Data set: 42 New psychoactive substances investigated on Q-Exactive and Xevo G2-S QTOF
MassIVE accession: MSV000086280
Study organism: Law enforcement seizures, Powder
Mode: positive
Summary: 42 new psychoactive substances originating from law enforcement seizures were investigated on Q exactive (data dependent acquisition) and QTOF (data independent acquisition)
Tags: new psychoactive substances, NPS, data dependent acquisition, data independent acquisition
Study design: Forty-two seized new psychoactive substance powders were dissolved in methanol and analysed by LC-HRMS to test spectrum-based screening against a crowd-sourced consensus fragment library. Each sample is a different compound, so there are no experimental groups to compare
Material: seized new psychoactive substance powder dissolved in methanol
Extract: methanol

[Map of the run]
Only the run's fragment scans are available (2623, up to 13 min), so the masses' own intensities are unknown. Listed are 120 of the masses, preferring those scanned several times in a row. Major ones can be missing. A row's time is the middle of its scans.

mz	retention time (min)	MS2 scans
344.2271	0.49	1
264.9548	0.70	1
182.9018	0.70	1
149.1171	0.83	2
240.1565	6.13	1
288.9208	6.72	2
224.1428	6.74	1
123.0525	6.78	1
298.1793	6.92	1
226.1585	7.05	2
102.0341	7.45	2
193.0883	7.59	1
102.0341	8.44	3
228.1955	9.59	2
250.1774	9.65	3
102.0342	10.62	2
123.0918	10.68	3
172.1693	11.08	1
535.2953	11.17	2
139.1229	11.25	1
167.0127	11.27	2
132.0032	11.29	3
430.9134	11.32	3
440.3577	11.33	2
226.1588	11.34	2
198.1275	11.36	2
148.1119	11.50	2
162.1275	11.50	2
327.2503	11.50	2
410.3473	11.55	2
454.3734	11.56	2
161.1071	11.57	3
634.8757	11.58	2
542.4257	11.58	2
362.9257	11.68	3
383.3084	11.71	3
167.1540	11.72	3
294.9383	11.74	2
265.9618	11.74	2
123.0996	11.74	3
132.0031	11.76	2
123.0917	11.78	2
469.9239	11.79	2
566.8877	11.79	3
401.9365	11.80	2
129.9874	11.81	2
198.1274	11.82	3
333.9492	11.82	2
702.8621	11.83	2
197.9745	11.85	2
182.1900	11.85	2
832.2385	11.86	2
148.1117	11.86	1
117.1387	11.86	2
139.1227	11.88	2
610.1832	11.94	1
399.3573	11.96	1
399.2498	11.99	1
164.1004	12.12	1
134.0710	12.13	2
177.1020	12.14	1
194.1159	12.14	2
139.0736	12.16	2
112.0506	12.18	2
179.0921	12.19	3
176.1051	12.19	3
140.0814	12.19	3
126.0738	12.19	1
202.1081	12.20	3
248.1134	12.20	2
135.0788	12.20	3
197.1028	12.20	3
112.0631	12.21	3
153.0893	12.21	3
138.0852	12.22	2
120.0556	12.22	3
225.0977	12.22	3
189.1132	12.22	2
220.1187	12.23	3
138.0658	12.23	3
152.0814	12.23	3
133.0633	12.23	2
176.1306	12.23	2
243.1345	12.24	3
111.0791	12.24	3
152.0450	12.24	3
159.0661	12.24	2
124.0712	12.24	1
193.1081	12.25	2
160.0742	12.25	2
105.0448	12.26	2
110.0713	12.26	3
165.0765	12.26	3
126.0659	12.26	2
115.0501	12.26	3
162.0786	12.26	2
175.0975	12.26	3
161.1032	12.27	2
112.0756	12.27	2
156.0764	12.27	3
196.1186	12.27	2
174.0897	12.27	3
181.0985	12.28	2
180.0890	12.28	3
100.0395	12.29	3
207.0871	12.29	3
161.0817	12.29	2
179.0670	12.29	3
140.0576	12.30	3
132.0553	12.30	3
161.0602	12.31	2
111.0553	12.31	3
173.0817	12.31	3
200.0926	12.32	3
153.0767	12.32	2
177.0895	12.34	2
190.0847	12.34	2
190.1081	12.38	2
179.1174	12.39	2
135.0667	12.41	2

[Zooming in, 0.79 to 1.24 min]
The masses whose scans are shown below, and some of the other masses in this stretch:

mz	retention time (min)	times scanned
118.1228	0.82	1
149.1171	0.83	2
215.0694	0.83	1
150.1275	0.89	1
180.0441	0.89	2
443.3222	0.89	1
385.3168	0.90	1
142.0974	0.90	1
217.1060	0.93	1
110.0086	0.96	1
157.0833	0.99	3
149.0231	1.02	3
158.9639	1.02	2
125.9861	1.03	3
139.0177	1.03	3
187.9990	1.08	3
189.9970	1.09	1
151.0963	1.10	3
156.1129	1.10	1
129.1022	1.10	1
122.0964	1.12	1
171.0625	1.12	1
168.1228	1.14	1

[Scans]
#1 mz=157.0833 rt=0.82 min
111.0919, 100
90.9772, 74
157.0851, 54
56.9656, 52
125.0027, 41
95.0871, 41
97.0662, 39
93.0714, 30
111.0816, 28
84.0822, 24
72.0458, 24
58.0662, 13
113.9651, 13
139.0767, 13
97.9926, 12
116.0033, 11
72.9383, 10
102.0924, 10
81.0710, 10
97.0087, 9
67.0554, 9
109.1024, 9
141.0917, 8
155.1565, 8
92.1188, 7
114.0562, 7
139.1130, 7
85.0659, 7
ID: Unknown.

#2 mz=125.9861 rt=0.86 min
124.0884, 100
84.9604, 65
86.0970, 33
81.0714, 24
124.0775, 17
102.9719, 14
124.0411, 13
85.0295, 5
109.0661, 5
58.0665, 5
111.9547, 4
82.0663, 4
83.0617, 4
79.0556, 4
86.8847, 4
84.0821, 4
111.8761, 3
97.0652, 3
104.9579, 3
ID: No annotation.

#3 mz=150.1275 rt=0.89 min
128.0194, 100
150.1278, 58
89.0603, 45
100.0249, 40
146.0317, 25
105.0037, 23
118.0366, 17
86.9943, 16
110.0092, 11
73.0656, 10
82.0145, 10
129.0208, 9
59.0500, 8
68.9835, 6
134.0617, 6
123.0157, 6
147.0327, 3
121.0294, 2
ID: Not annotated.

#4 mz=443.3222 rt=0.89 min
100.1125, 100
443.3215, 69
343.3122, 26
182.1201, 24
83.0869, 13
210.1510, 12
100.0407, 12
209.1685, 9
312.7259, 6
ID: Likely formula C22H42N4O5 ([M+H]+, ion C22H43N4O5+). A better scan would help confirm this.
Structure candidates for C22H42N4O5 [M+H]+, most likely first: NCCCCCCNC(=O)CCCCC(=O)NCCCCCCNC(=O)CCC(=O)O (in silico), p=0.13; something else, p=0.87
Peaks: m/z 83.0869 C6H11+; m/z 100.0407 C4H6NO2+; m/z 100.1125 C6H14N+; m/z 210.1510 C12H20NO2+; m/z 443.3215 precursor

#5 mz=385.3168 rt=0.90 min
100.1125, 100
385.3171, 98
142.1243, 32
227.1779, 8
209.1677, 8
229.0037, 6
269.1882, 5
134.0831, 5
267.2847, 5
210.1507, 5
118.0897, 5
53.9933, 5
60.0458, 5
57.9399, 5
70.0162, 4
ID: Likely formula C20H40N4O3 ([M+H]+, ion C20H41N4O3+). Class: Carboxylic acids and derivatives. A better scan would help confirm this.
Structure candidates for C20H40N4O3 [M+H]+, most likely first: CC(=O)NCCCCCCNC(=O)CCCCC(=O)NCCCCCCN (in silico), p=0.17; something else, p=0.83
Peaks: m/z 60.0458 C2H6NO+; m/z 100.1125 C6H14N+; m/z 134.0831 C5H12NO3+; m/z 142.1243 C8H16NO+; m/z 210.1507 C12H20NO2+; m/z 227.1779 C12H23N2O2+; m/z 269.1882 C14H25N2O3+; m/z 385.3171 precursor

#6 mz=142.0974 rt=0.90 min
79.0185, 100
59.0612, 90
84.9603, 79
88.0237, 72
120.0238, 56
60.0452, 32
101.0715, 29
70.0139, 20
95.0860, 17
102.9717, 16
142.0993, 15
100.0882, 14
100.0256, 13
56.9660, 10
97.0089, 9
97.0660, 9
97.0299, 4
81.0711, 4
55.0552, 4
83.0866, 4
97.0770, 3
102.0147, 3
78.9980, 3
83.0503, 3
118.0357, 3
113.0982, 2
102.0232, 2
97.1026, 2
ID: Likely formula C6H11N3O ([M+H]+, ion C6H12N3O+). Some main peaks are unassigned, so the spectrum may be mixed.

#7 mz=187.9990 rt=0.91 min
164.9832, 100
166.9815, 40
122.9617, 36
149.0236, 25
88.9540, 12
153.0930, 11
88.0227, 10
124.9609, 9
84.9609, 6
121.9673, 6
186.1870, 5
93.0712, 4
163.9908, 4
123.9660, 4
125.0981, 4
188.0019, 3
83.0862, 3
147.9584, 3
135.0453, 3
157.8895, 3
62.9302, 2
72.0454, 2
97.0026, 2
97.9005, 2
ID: Reads as inorganic or metal-containing ion.

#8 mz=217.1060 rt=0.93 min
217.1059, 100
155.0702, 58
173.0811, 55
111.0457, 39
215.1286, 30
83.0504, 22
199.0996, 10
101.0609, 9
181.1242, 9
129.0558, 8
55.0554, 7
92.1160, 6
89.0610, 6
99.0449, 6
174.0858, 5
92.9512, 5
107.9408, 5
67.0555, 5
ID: [M+H]+ of C10H16O5; best candidate, uncertain: Lactone G (AA-DEG), O=C1CCCCC(=O)OCCOCCO1.
Structure candidates for C10H16O5 [M+H]+, most likely first: Lactone G (AA-DEG), O=C1CCCCC(=O)OCCOCCO1, p=0.60; something else, p=0.40
Peaks: m/z 55.0554 C4H7+; m/z 67.0555 C5H7+; m/z 83.0504 C5H7O+; m/z 89.0610 C4H9O2+; m/z 99.0449 C5H7O2+; m/z 101.0609 C5H9O2+; m/z 111.0457 C6H7O2+; m/z 129.0558 C6H9O3+; m/z 155.0702 C8H11O3+; m/z 173.0811 C8H13O4+; m/z 217.1059 precursor

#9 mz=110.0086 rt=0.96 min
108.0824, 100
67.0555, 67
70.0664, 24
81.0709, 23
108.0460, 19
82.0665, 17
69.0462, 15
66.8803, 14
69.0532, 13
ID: No confident match or formula.

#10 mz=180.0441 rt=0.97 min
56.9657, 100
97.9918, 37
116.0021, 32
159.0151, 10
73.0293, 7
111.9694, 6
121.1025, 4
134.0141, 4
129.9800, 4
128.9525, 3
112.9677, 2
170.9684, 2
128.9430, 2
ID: Likely calcium adduct ion: CaC6H10N3O+.

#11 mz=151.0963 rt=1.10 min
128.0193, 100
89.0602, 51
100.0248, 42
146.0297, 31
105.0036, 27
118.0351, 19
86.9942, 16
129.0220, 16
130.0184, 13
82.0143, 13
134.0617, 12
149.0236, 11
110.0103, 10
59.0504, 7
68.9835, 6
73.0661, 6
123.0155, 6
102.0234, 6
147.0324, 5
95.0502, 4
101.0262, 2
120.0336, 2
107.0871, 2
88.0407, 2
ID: Composition C6H15O4+; not identified further. Some main peaks are unassigned, so the spectrum may be mixed.

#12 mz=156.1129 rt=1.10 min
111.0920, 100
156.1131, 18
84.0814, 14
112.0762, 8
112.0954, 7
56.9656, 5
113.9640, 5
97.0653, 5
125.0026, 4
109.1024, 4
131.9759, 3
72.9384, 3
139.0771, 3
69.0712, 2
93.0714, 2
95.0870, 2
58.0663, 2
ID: Likely formula C7H13N3O ([M+H]+, ion C7H14N3O+). Class: Carboxylic acids and derivatives.
Peaks: m/z 84.0814 C5H10N+; m/z 97.0653 C6H9O+; m/z 111.0920 C6H11N2+; m/z 112.0762 C6H10NO+; m/z 156.1131 precursor

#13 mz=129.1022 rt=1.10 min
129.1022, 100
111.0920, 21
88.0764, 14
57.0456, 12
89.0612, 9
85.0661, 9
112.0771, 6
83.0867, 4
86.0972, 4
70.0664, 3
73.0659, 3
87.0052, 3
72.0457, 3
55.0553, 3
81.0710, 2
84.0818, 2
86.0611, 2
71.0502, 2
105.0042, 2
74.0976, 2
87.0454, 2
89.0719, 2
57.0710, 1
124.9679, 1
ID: Composition C6H13N2O+; not identified further.
Peaks: m/z 55.0553 C4H7+; m/z 57.0456 C2H5N2+; m/z 57.0710 C4H9+; m/z 70.0664 C4H8N+; m/z 71.0502 C4H7O+; m/z 72.0457 C3H6NO+; m/z 73.0659 C4H9O+; m/z 74.0976 C4H12N+; m/z 84.0818 C5H10N+; m/z 85.0661 C5H9O+; m/z 86.0611 C4H8NO+; m/z 86.0972 C5H12N+; m/z 88.0764 C4H10NO+; m/z 89.0719 C3H9N2O+; m/z 111.0920 C6H11N2+; m/z 112.0771 C6H10NO+; m/z 129.1022 precursor

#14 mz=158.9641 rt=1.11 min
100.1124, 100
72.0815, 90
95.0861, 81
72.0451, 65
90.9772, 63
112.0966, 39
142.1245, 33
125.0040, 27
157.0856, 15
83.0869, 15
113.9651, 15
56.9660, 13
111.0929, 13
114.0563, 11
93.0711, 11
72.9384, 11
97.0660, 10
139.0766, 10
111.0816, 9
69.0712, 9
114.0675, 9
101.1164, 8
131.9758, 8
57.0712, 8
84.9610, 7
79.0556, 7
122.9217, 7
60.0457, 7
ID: Not annotated.

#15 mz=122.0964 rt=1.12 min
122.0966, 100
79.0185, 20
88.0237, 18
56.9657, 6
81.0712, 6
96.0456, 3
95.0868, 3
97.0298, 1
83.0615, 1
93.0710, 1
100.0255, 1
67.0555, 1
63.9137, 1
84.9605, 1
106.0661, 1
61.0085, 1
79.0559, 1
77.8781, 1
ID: Composition C8H12N+; not identified further.

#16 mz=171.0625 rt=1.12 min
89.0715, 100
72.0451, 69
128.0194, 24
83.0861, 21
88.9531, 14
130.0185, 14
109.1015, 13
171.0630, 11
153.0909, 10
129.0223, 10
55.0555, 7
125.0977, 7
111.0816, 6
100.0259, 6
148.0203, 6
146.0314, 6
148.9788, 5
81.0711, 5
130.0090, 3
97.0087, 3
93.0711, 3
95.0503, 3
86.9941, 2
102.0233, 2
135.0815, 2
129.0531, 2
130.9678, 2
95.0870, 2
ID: Ion formula probably C6H12NaO4+. The call may need more than this one scan. Some main peaks are unassigned, so the spectrum may be mixed.

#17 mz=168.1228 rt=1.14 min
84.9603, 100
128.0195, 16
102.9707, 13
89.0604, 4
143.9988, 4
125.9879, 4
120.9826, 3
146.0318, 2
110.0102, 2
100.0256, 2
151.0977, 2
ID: Composition C6H18NO4+; not identified further. Some main peaks are unassigned, so the spectrum may be mixed.

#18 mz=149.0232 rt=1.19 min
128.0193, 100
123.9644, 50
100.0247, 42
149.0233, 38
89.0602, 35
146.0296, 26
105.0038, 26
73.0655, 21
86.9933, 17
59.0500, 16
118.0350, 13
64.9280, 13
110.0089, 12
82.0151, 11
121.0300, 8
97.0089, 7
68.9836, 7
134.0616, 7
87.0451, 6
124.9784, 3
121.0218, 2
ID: Ion formula probably C8H5O3+. The call may need more than this one scan. Some main peaks are unassigned, so the spectrum may be mixed.

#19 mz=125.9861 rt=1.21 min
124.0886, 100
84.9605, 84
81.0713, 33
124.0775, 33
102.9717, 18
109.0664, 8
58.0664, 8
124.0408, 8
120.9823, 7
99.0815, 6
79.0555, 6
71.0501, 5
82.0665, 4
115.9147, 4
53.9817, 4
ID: Unknown.

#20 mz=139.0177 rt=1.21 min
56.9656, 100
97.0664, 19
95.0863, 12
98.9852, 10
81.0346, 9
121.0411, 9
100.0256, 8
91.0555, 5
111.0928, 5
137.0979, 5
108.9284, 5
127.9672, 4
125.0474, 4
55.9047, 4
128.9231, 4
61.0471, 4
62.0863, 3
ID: Likely calcium adduct ion: CaC4H7N2O+. A better scan would help confirm this.

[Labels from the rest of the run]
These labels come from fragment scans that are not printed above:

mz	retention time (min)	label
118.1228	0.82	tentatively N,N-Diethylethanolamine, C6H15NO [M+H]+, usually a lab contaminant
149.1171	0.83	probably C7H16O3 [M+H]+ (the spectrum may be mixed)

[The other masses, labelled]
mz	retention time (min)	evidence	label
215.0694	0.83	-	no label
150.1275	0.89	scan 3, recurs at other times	no label (perhaps background, or a peak's tail)
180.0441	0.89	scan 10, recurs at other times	probably a calcium adduct ion (perhaps background, or a peak's tail)
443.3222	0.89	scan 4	probably C22H42N4O5 [M+H]+
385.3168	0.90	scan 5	probably C20H40N4O3 [M+H]+
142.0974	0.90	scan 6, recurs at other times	probably C6H11N3O [M+H]+ (the spectrum may be mixed) (perhaps background, or a peak's tail)
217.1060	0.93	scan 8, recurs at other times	tentatively Lactone G (AA-DEG), C10H16O5 [M+H]+, usually a lab contaminant (perhaps background, or a peak's tail)
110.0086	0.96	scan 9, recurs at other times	no label (perhaps background, or a peak's tail)
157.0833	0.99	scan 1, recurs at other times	no label (perhaps background, or a peak's tail)
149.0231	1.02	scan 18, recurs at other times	tentatively C8H5O3+ (the spectrum may be mixed) (perhaps background, or a peak's tail)
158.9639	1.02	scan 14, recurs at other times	no label (perhaps background, or a peak's tail)
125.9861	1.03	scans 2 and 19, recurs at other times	no label (perhaps background, or a peak's tail)
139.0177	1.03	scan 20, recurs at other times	probably a calcium adduct ion (perhaps background, or a peak's tail)
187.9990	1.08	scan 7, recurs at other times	probably an inorganic or metal-containing ion (perhaps background, or a peak's tail)
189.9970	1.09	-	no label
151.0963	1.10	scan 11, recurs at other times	probably C6H15O4+ (the spectrum may be mixed) (perhaps background, or a peak's tail)
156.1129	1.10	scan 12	probably C7H13N3O [M+H]+
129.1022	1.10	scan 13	C6H13N2O+
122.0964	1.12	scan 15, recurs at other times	probably C8H12N+ (perhaps background, or a peak's tail)
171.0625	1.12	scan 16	tentatively C6H12NaO4+ (the spectrum may be mixed)
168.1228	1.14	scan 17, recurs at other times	probably C6H18NO4+ (the spectrum may be mixed) (perhaps background, or a peak's tail)